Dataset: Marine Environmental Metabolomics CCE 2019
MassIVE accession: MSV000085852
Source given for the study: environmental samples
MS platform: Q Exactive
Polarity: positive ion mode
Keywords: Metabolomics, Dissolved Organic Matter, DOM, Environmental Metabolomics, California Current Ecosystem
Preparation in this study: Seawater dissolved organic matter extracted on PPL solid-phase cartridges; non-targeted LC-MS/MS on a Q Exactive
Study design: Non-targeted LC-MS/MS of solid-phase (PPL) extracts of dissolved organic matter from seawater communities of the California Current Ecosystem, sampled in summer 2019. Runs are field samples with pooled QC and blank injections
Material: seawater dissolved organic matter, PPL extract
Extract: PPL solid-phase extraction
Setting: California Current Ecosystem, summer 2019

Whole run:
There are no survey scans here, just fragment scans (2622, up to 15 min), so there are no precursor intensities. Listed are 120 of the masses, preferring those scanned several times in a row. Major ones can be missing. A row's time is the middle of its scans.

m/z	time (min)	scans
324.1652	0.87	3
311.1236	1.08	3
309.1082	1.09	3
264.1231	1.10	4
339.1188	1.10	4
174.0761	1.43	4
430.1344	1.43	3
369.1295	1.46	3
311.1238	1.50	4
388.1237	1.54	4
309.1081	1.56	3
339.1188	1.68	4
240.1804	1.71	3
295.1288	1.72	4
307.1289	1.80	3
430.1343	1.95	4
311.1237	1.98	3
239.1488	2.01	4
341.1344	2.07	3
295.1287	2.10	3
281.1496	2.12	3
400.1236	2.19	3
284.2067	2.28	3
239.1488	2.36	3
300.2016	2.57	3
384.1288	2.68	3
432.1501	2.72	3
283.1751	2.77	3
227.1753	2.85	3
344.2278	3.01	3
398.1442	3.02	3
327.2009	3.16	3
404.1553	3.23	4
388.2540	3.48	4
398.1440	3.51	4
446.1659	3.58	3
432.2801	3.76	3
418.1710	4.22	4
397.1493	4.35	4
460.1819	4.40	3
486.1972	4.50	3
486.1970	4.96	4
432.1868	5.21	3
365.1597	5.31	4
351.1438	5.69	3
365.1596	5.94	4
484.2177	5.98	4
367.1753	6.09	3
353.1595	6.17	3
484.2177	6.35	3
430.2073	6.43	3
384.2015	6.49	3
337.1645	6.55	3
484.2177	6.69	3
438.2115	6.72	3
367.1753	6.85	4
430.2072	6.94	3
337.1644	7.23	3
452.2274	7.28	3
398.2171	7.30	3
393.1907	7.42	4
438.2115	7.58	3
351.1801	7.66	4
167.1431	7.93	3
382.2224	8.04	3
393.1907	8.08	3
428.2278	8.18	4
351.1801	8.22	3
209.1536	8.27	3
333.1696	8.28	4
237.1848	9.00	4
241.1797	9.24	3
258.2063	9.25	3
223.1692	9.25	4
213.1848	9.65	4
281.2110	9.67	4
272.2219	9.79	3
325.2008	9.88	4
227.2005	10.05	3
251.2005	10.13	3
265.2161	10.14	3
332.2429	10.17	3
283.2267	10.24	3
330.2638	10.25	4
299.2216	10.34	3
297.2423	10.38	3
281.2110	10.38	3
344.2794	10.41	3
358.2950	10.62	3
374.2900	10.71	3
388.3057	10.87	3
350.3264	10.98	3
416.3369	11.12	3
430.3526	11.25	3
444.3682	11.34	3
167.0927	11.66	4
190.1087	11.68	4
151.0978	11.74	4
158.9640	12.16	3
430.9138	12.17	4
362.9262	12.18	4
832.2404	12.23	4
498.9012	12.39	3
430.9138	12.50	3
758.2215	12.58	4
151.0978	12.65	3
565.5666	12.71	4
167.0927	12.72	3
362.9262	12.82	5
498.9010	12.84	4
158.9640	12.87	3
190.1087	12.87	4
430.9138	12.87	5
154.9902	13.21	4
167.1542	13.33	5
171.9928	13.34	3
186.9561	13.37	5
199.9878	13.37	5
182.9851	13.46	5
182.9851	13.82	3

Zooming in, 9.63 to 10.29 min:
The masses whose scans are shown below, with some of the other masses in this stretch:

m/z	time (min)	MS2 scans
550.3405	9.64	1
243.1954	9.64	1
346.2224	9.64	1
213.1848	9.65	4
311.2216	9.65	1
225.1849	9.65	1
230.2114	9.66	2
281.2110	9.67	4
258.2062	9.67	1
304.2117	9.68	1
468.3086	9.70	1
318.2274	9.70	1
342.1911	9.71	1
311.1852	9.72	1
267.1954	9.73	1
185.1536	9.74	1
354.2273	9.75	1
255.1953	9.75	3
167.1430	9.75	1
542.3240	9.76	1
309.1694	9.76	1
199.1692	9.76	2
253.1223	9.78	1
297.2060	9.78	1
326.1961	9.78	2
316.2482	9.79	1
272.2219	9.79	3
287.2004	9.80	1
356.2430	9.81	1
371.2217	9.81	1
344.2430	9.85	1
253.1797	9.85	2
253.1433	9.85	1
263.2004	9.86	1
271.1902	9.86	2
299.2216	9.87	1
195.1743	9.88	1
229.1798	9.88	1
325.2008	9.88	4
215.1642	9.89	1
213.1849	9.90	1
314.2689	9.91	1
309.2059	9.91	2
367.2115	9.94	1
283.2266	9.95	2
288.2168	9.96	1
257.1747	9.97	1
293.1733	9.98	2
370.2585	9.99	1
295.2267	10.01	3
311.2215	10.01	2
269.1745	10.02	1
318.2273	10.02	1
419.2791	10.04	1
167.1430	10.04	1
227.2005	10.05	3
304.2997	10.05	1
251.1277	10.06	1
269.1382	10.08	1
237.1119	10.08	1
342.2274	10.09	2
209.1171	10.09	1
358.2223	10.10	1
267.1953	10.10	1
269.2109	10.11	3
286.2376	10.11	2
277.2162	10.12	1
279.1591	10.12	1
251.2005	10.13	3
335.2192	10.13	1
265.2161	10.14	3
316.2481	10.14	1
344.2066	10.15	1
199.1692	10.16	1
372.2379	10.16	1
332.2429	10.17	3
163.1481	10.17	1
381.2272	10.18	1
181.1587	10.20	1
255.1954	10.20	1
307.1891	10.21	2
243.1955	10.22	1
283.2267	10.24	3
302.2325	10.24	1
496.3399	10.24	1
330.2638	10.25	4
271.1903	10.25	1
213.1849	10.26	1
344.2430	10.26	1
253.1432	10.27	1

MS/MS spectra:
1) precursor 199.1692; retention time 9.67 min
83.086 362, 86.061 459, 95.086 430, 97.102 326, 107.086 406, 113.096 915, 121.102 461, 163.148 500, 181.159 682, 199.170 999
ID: Likely formula C12H22O2 ([M+H]+, ion C12H23O2+).
Annotated peaks:
- 199.170: C12H23O2+ precursor
- 181.159: C12H21O+
- 163.148: C12H19+
- 121.102: C9H13+
- 113.096: C7H13O+
- 107.086: C8H11+
- 97.102: C7H13+
- 95.086: C7H11+
- 83.086: C6H11+

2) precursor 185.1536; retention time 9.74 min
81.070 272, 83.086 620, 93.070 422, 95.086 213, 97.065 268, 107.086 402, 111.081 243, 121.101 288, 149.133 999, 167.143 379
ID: delta-Undecalactone, C11H20O2, [M+H]+, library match (level 2). SMILES CCCCCCC1CCCC(=O)O1 Ambiguous: gamma-Undecalactone (CCCCCCCC1CCC(=O)O1) fits too. Class: Organoheterocyclic compounds > Lactones.
Annotated peaks:
- 167.143: C11H19O+
- 149.133: C11H17+
- 121.101: C9H13+
- 111.081: C7H11O+
- 107.086: C8H11+
- 97.065: C6H9O+
- 95.086: C7H11+
- 93.070: C7H9+
- 83.086: C6H11+
- 81.070: C6H9+

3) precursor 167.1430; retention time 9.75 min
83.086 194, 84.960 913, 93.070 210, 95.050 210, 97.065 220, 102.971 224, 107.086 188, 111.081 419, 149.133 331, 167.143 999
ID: Ion formula C11H19O+; adduct and structure open.
Annotated peaks:
- 167.143: C11H19O+ precursor
- 149.133: C11H17+
- 111.081: C7H11O+
- 107.086: C8H11+
- 97.065: C6H9O+
- 95.050: C6H7O+
- 93.070: C7H9+
- 83.086: C6H11+

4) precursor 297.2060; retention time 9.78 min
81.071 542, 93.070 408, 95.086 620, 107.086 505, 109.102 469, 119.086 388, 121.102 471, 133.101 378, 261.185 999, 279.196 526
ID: Ion formula probably C17H29O4+.
Annotated peaks:
- 279.196: C17H27O3+
- 261.185: C17H25O2+
- 133.101: C10H13+
- 121.102: C9H13+
- 119.086: C9H11+
- 109.102: C8H13+
- 107.086: C8H11+
- 95.086: C7H11+
- 93.070: C7H9+
- 81.071: C6H9+

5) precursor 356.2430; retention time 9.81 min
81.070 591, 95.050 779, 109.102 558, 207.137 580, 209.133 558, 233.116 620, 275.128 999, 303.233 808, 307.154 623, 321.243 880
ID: Ion formula C19H34NO5+; adduct and structure open. Another ion of the same compound would help confirm this.
Annotated peaks:
- 209.133: C16H17+
- 109.102: C8H13+
- 95.050: C6H7O+
- 81.070: C6H9+

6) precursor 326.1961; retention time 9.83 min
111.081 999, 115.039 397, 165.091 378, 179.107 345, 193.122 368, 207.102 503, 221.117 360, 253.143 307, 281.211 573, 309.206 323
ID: Ion formula probably C17H28NO5+.
Annotated peaks:
- 207.102: C12H15O3+
- 193.122: C12H17O2+
- 179.107: C11H15O2+
- 165.091: C10H13O2+
- 115.039: C5H7O3+
- 111.081: C7H11O+
Ranked candidates for C17H24O5 [M+NH4]+:
- CC1(C)C(=O)C2=CC3(CCCCC3)OOC2(O)C(C)(C)C1=O: 0.06
- Neovasinin, CCC(C)C=C(C)C1OCc2c(oc(=O)c(C)c2O)C1(C)O: 0.06
- COC12OOC3(C=C1C(=O)C(C)(C)C(=O)C2(C)C)CCCC3: 0.04
- none of these: 0.84

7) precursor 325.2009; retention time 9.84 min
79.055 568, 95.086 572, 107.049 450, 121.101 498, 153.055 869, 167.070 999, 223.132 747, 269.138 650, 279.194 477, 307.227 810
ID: Likely formula C18H28O5 ([M+H]+, ion C18H29O5+).
Annotated peaks:
- 167.070: C9H11O3+
- 153.055: C8H9O3+
- 121.101: C9H13+
- 107.049: C7H7O+
- 95.086: C7H11+
- 79.055: C6H7+

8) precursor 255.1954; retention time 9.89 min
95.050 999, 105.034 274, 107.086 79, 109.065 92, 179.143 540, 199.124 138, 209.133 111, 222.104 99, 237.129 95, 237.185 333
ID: Likely formula C15H26O3 ([M+H]+, ion C15H27O3+).
Annotated peaks:
- 237.185: C15H25O2+
- 179.143: C12H19O+
- 109.065: C7H9O+
- 107.086: C8H11+
- 105.034: C7H5O+
- 95.050: C6H7O+

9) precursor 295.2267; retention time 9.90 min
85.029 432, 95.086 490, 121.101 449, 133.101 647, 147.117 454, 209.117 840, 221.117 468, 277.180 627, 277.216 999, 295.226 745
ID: Ion formula C18H31O3+; adduct and structure open.
Annotated peaks:
- 295.226: C18H31O3+ precursor
- 209.117: C12H17O3+
- 147.117: C11H15+
- 133.101: C10H13+
- 121.101: C9H13+
- 95.086: C7H11+
- 85.029: C4H5O2+

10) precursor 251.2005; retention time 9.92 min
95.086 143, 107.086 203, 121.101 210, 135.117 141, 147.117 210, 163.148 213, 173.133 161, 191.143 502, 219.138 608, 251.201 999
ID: Ion formula C16H27O2+; adduct and structure open.
Annotated peaks:
- 251.201: C16H27O2+ precursor
- 191.143: C13H19O+
- 173.133: C13H17+
- 163.148: C12H19+
- 147.117: C11H15+
- 135.117: C10H15+
- 121.101: C9H13+
- 107.086: C8H11+
- 95.086: C7H11+

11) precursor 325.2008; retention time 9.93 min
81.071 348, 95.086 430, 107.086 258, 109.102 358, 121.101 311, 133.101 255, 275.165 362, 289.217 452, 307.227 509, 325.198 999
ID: Fragments with one fitting formula: 133.101 C10H13+, 121.101 C9H13+, 109.102 C8H13+, 107.086 C8H11+, 95.086 C7H11+, 81.071 C6H9+.

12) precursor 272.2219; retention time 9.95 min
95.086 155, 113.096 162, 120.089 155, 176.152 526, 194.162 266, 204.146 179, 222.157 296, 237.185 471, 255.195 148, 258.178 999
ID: Comes out with scan 8, and the two masses fit one molecule, C15H26O3, as [M+H]+ there and [M+NH4]+ here. That would make the ion C15H30NO3+.

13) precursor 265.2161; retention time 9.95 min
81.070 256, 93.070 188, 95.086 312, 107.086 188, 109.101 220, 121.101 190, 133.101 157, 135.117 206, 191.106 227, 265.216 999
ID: Ion formula C17H29O2+; adduct and structure open. Class: Fatty Acyls.
Annotated peaks:
- 265.216: C17H29O2+ precursor
- 135.117: C10H15+
- 133.101: C10H13+
- 121.101: C9H13+
- 109.101: C8H13+
- 107.086: C8H11+
- 95.086: C7H11+
- 93.070: C7H9+
- 81.070: C6H9+

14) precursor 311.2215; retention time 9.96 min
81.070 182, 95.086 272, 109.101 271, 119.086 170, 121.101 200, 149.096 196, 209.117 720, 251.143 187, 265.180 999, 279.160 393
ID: Ion formula C18H31O4+; adduct and structure open.
Annotated peaks:
- 265.180: C16H25O3+
- 149.096: C10H13O+
- 121.101: C9H13+
- 119.086: C9H11+
- 109.101: C8H13+
- 95.086: C7H11+
- 81.070: C6H9+

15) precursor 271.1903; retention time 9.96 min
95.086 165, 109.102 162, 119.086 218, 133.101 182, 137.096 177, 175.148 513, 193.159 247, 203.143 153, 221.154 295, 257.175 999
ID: Tentatively the lipid FA 14:2;O2 methyl ester (C15H26O4, [M+H]+).
Annotated peaks:
- 257.175: C14H25O4+
- 221.154: C14H21O2+
- 203.143: C14H19O+
- 193.159: C13H21O+
- 175.148: C13H19+
- 137.096: C9H13O+
- 133.101: C10H13+
- 119.086: C9H11+
- 109.102: C8H13+
- 95.086: C7H11+

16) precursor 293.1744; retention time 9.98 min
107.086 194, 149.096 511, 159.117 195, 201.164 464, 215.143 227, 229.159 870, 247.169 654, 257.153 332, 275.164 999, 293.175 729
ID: Likely formula C17H24O4 ([M+H]+, ion C17H25O4+).
Annotated peaks:
- 293.175: C17H25O4+ precursor
- 229.159: C16H21O+
- 215.143: C15H19O+
- 201.164: C15H21+
- 159.117: C12H15+
- 149.096: C10H13O+
- 107.086: C8H11+

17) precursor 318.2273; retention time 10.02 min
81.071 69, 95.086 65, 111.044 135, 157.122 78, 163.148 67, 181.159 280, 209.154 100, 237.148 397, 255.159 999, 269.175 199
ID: Likely formula C16H28O5 ([M+NH4]+, ion C16H32NO5+).
Annotated peaks:
- 269.175: C15H25O4+
- 255.159: C14H23O4+
- 237.148: C14H21O3+
- 209.154: C13H21O2+
- 181.159: C12H21O+
- 163.148: C12H19+
- 157.122: C9H17O2+
- 111.044: C6H7O2+
- 95.086: C7H11+
- 81.071: C6H9+

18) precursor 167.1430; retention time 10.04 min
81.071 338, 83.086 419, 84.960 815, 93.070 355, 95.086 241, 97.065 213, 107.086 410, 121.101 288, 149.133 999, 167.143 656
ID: Ion formula C11H19O+; adduct and structure open.
Annotated peaks:
- 167.143: C11H19O+ precursor
- 149.133: C11H17+
- 121.101: C9H13+
- 107.086: C8H11+
- 97.065: C6H9O+
- 95.086: C7H11+
- 93.070: C7H9+
- 83.086: C6H11+
- 81.071: C6H9+

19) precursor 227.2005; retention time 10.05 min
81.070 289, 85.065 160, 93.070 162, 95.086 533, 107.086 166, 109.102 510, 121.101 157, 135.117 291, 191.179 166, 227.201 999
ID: Likely formula C14H26O2 ([M+H]+, ion C14H27O2+).
Annotated peaks:
- 227.201: C14H27O2+ precursor
- 191.179: C14H23+
- 121.101: C9H13+
- 109.102: C8H13+
- 107.086: C8H11+
- 95.086: C7H11+
- 93.070: C7H9+
- 85.065: C5H9O+
- 81.070: C6H9+

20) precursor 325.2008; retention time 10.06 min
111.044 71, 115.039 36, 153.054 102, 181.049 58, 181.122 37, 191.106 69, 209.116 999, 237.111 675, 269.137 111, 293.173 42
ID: Ion formula C18H29O5+; adduct and structure open. A better scan would help confirm this.

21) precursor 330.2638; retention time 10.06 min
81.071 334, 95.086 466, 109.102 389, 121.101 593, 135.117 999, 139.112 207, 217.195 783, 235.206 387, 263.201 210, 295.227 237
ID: Likely formula C18H32O4 ([M+NH4]+, ion C18H36NO4+).
Annotated peaks:
- 295.227: C18H31O3+
- 263.201: C17H27O2+
- 235.206: C16H27O+
- 217.195: C16H25+
- 139.112: C9H15O+
- 135.117: C10H15+
- 121.101: C9H13+
- 109.102: C8H13+
- 95.086: C7H11+
- 81.071: C6H9+

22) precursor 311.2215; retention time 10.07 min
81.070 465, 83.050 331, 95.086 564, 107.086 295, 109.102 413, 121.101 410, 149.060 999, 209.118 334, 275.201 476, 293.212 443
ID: Ion formula C18H31O4+; adduct and structure open.
Annotated peaks:
- 293.212: C18H29O3+
- 209.118: C12H17O3+
- 149.060: C9H9O2+
- 121.101: C9H13+
- 109.102: C8H13+
- 107.086: C8H11+
- 95.086: C7H11+
- 83.050: C5H7O+
- 81.070: C6H9+

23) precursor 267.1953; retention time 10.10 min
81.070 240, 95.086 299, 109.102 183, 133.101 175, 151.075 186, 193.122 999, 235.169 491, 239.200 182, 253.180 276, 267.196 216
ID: Ion formula C16H27O3+; adduct and structure open. May be an in-source fragment.
Annotated peaks:
- 267.196: C16H27O3+ precursor
- 239.200: C15H27O2+
- 235.169: C15H23O2+
- 193.122: C12H17O2+
- 151.075: C9H11O2+
- 133.101: C10H13+
- 109.102: C8H13+
- 95.086: C7H11+
- 81.070: C6H9+

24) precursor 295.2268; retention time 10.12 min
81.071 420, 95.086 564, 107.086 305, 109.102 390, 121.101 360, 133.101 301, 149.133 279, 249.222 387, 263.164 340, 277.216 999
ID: Ion formula C18H31O3+; adduct and structure open.
Annotated peaks:
- 249.222: C17H29O+
- 149.133: C11H17+
- 133.101: C10H13+
- 121.101: C9H13+
- 109.102: C8H13+
- 107.086: C8H11+
- 95.086: C7H11+
- 81.071: C6H9+

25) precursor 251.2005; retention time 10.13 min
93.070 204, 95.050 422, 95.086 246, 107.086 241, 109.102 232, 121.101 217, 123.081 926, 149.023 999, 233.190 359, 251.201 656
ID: Ion formula C16H27O2+; adduct and structure open.
Annotated peaks:
- 251.201: C16H27O2+ precursor
- 233.190: C16H25O+
- 123.081: C8H11O+
- 121.101: C9H13+
- 109.102: C8H13+
- 107.086: C8H11+
- 95.086: C7H11+
- 95.050: C6H7O+
- 93.070: C7H9+

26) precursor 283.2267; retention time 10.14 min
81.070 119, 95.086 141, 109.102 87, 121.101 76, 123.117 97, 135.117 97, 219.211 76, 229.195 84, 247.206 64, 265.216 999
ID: Ion formula C17H31O3+; adduct and structure open.
Annotated peaks:
- 265.216: C17H29O2+
- 247.206: C17H27O+
- 229.195: C17H25+
- 219.211: C16H27+
- 135.117: C10H15+
- 123.117: C9H15+
- 121.101: C9H13+
- 109.102: C8H13+
- 95.086: C7H11+
- 81.070: C6H9+

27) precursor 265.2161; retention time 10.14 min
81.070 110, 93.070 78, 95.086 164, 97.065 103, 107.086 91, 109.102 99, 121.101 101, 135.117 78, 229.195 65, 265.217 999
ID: Ion formula C17H29O2+; adduct and structure open.
Annotated peaks:
- 265.217: C17H29O2+ precursor
- 229.195: C17H25+
- 135.117: C10H15+
- 121.101: C9H13+
- 109.102: C8H13+
- 107.086: C8H11+
- 97.065: C6H9O+
- 95.086: C7H11+
- 93.070: C7H9+
- 81.070: C6H9+

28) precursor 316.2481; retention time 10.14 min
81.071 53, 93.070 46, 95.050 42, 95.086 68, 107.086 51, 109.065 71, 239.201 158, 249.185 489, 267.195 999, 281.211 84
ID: Likely formula C17H30O4 ([M+NH4]+, ion C17H34NO4+).
Annotated peaks:
- 281.211: C17H29O3+
- 267.195: C16H27O3+
- 249.185: C16H25O2+
- 239.201: C15H27O2+
- 109.065: C7H9O+
- 107.086: C8H11+
- 95.086: C7H11+
- 95.050: C6H7O+
- 93.070: C7H9+
- 81.071: C6H9+

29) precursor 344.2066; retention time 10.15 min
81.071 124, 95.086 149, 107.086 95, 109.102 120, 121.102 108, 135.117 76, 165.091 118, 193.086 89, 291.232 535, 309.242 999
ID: Ion formula probably C17H30NO6+. Another ion of the same compound would help confirm this. Much of the strong signal is not assigned to this ion.

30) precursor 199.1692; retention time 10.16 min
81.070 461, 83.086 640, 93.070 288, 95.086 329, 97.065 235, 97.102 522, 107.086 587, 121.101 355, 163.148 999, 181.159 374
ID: [M+H]+ of C12H22O2; best candidate, uncertain: 5-Dodecanolide, CCCCCCCC1CCCC(=O)O1. Class: Lactones.
Annotated peaks:
- 181.159: C12H21O+
- 163.148: C12H19+
- 121.101: C9H13+
- 107.086: C8H11+
- 97.102: C7H13+
- 97.065: C6H9O+
- 95.086: C7H11+
- 93.070: C7H9+
- 83.086: C6H11+
- 81.070: C6H9+
Ranked candidates for C12H22O2 [M+H]+:
- 5-Dodecanolide, CCCCCCCC1CCCC(=O)O1: 0.70
- gamma-Dodecalactone, CCCCCCCCC1CCC(=O)O1: 0.05
- 7-Hexyloxepan-2-one, CCCCCCC1CCCCC(=O)O1: 0.05
- none of these: 0.20

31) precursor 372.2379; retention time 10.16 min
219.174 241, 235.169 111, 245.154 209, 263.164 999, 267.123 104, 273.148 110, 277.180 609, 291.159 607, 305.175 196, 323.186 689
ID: Likely formula C19H30O6 ([M+NH4]+, ion C19H34NO6+).
Annotated peaks:
- 323.186: C18H27O5+
- 277.180: C17H25O3+
- 263.164: C16H23O3+
- 245.154: C16H21O2+
- 235.169: C15H23O2+
- 219.174: C15H23O+

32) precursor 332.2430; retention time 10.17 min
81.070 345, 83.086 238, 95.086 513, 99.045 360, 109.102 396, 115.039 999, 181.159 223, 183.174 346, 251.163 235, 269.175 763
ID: Likely formula C17H30O5 ([M+NH4]+, ion C17H34NO5+). A better scan would help confirm this.
Annotated peaks:
- 183.174: C12H23O+
- 181.159: C12H21O+
- 115.039: C5H7O3+
- 109.102: C8H13+
- 99.045: C5H7O2+
- 95.086: C7H11+
- 83.086: C6H11+
- 81.070: C6H9+

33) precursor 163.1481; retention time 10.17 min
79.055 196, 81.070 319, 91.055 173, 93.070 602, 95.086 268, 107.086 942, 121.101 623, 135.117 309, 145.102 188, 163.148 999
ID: Ion formula C12H19+; adduct and structure open. May be an in-source fragment.
Annotated peaks:
- 163.148: C12H19+ precursor
- 135.117: C10H15+
- 121.101: C9H13+
- 107.086: C8H11+
- 95.086: C7H11+
- 93.070: C7H9+
- 91.055: C7H7+
- 81.070: C6H9+
- 79.055: C6H7+

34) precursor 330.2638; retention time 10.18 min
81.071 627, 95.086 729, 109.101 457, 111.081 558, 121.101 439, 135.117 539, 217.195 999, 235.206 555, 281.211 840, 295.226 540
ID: Likely formula C18H32O4 ([M+NH4]+, ion C18H36NO4+).
Annotated peaks:
- 235.206: C16H27O+
- 217.195: C16H25+
- 135.117: C10H15+
- 121.101: C9H13+
- 111.081: C7H11O+
- 109.101: C8H13+
- 95.086: C7H11+
- 81.071: C6H9+

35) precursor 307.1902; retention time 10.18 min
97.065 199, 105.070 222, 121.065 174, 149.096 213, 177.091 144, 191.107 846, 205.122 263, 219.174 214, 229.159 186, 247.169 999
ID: Ion formula C18H27O4+; adduct and structure open.
Annotated peaks:
- 247.169: C16H23O2+
- 229.159: C16H21O+
- 219.174: C15H23O+
- 205.122: C13H17O2+
- 191.107: C12H15O2+
- 177.091: C11H13O2+
- 149.096: C10H13O+
- 121.065: C8H9O+
- 105.070: C8H9+
- 97.065: C6H9O+

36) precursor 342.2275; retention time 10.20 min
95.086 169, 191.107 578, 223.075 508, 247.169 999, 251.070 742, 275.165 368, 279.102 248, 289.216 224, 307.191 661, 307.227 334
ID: Likely formula C18H28O5 ([M+NH4]+, ion C18H32NO5+).
Annotated peaks:
- 307.191: C18H27O4+
- 275.165: C17H23O3+
- 247.169: C16H23O2+
- 95.086: C7H11+

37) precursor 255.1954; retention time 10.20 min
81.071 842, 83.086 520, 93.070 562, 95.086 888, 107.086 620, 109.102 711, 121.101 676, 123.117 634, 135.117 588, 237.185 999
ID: Ion formula C15H27O3+; adduct and structure open.
Annotated peaks:
- 237.185: C15H25O2+
- 135.117: C10H15+
- 123.117: C9H15+
- 121.101: C9H13+
- 109.102: C8H13+
- 107.086: C8H11+
- 95.086: C7H11+
- 93.070: C7H9+
- 83.086: C6H11+
- 81.071: C6H9+

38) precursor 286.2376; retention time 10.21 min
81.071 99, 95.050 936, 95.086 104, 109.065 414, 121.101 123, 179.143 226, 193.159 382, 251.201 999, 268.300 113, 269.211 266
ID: Likely formula C16H28O3 ([M+NH4]+, ion C16H32NO3+).
Annotated peaks:
- 269.211: C16H29O3+
- 251.201: C16H27O2+
- 193.159: C13H21O+
- 121.101: C9H13+
- 109.065: C7H9O+
- 95.086: C7H11+
- 95.050: C6H7O+
- 81.071: C6H9+

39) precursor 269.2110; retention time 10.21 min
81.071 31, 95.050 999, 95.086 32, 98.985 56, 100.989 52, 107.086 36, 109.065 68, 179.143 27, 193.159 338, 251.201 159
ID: Elutes with scan 38, and the two masses fit one molecule, C16H28O3, as [M+NH4]+ there and [M+H]+ here. The ion is then C16H29O3+.
Annotated peaks:
- 251.201: C16H27O2+
- 193.159: C13H21O+
- 109.065: C7H9O+
- 95.050: C6H7O+

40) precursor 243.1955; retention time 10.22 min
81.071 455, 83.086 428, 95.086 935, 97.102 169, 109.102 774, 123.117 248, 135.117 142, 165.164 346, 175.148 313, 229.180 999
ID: Likely formula C14H26O3 ([M+H]+, ion C14H27O3+).
Annotated peaks:
- 229.180: C13H25O3+
- 175.148: C13H19+
- 165.164: C12H21+
- 123.117: C9H15+
- 109.102: C8H13+
- 97.102: C7H13+
- 95.086: C7H11+
- 83.086: C6H11+
- 81.071: C6H9+
Ranked candidates for C14H26O3 [M+H]+:
- methyl 8-oxotridecanoate, CCCCCC(=O)CCCCCCC(=O)OC: 0.09
- methyl 12-oxotridecanoate, COC(=O)CCCCCCCCCCC(C)=O: 0.04
- methyl 9-oxotridecanoate, CCCCC(=O)CCCCCCCC(=O)OC: 0.04
- none of these: 0.83

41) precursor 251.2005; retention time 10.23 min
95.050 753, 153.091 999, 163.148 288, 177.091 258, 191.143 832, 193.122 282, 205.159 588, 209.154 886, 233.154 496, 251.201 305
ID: Ion formula C16H27O2+; adduct and structure open.
Annotated peaks:
- 251.201: C16H27O2+ precursor
- 209.154: C13H21O2+
- 205.159: C14H21O+
- 193.122: C12H17O2+
- 191.143: C13H19O+
- 163.148: C12H19+
- 153.091: C9H13O2+
- 95.050: C6H7O+

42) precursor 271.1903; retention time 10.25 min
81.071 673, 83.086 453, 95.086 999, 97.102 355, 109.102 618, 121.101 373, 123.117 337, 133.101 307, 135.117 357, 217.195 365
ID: Ion formula C15H27O4+; adduct and structure open.
Annotated peaks:
- 135.117: C10H15+
- 133.101: C10H13+
- 123.117: C9H15+
- 121.101: C9H13+
- 109.102: C8H13+
- 97.102: C7H13+
- 95.086: C7H11+
- 83.086: C6H11+
- 81.071: C6H9+

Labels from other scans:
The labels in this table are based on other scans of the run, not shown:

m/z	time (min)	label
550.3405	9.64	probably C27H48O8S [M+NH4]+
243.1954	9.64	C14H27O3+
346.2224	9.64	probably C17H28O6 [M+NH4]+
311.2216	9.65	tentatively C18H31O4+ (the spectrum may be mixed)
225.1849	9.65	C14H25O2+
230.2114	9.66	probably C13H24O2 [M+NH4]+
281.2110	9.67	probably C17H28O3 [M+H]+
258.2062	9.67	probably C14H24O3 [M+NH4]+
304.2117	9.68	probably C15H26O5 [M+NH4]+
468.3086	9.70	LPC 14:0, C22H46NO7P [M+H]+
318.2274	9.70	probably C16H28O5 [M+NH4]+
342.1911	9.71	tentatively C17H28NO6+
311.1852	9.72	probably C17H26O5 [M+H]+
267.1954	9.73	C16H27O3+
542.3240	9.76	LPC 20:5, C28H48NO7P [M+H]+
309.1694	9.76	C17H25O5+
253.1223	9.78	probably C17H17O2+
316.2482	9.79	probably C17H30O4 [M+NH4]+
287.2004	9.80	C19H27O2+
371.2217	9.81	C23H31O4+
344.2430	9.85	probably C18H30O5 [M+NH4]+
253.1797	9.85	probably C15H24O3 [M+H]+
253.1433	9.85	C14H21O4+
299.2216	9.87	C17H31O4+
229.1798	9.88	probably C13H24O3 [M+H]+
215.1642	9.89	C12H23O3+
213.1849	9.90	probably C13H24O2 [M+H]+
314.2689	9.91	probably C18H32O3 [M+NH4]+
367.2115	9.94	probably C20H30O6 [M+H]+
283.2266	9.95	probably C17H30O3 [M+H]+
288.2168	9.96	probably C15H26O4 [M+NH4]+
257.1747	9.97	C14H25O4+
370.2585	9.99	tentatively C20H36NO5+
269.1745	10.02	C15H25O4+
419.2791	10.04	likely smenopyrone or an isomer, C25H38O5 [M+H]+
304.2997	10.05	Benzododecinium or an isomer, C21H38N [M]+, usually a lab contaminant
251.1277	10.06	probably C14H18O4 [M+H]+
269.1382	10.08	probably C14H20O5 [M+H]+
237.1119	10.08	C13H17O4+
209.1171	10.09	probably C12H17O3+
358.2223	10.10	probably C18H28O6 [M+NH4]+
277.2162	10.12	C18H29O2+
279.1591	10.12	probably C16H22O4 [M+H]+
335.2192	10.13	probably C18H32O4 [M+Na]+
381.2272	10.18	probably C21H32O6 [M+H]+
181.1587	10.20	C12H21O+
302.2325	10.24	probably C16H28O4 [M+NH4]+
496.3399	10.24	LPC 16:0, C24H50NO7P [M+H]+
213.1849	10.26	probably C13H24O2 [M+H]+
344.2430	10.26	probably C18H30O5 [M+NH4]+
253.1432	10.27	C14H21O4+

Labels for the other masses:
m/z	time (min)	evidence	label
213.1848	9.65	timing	probably [M+H]+ of the molecule that gives 230.2114 (C13H24O2)
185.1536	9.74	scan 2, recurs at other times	putatively delta-Undecalactone or an isomer, C11H20O2 [M+H]+ (perhaps background, or a peak's tail)
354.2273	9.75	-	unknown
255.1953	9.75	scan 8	probably C15H26O3 [M+H]+
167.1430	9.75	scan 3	C11H19O+
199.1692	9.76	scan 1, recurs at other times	probably C12H22O2 [M+H]+ (perhaps background, or a peak's tail)
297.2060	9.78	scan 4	tentatively C17H29O4+
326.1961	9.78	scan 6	tentatively C17H28NO5+
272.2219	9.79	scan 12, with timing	probably [M+NH4]+ of the molecule that gives 255.1953 (C15H26O3)
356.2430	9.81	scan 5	probably C19H34NO5+
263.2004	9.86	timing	probably [M+H-2H2O]+ of the molecule that gives 316.2482 (C17H30O4)
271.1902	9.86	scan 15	tentatively FA 14:2;O2 methyl ester, C15H26O4 [M+H]+
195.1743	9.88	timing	probably [M+H-H2O]+ of the molecule that gives 213.1849 (C13H24O2)
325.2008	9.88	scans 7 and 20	probably C18H28O5 [M+H]+
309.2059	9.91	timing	probably [M+H-H2O]+ of the molecule that gives 344.2430 (C18H30O5)
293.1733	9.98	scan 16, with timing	probably C17H24O4 [M+H]+, though it may just be [M+Na]+ of the molecule that gives 288.2168 (C15H26O4)
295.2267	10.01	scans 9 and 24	C18H31O3+
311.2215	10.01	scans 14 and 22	C18H31O4+
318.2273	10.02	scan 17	probably C16H28O5 [M+NH4]+
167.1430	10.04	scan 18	C11H19O+
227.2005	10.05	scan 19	probably C14H26O2 [M+H]+
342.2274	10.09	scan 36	probably C18H28O5 [M+NH4]+
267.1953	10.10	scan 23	C16H27O3+
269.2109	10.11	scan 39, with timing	probably [M+H]+ of the molecule that gives 286.2376 (C16H28O3)
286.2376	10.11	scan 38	probably C16H28O3 [M+NH4]+
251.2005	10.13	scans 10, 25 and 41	C16H27O2+
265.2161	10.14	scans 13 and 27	C17H29O2+
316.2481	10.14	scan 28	probably C17H30O4 [M+NH4]+
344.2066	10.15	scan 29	tentatively C17H30NO6+ (the spectrum may be mixed)
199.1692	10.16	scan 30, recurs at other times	tentatively 5-Dodecanolide, C12H22O2 [M+H]+ (perhaps background, or a peak's tail)
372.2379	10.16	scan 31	probably C19H30O6 [M+NH4]+
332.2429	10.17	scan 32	probably C17H30O5 [M+NH4]+
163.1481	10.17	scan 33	C12H19+
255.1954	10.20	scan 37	C15H27O3+
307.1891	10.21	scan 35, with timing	C18H27O4+, though it may just be [M+Na]+ of the molecule that gives 302.2325 (C16H28O4)
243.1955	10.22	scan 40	probably C14H26O3 [M+H]+
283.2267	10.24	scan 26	C17H31O3+
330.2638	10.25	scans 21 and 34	probably C18H32O4 [M+NH4]+
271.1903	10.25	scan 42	C15H27O4+

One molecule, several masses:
- At 9.66 min, 2 masses probably come from one molecule, C13H24O2: 230.2114 [M+NH4]+ and 213.1848 [M+H]+.
- At 9.75 min, 2 masses probably come from one molecule, C15H26O3: 255.1953 [M+H]+ and 272.2219 [M+NH4]+.
- At 9.79 min, 2 masses probably come from one molecule, C17H30O4: 316.2482 [M+NH4]+ and 263.2004 [M+H-2H2O]+.
- At 9.85 min, 2 masses probably come from one molecule, C18H30O5: 344.2430 [M+NH4]+ and 309.2059 [M+H-H2O]+.
- At 9.90 min, 2 masses probably come from one molecule, C13H24O2: 213.1849 [M+H]+ and 195.1743 [M+H-H2O]+.
- At 10.11 min, 2 masses probably come from one molecule, C16H28O3: 286.2376 [M+NH4]+ and 269.2109 [M+H]+.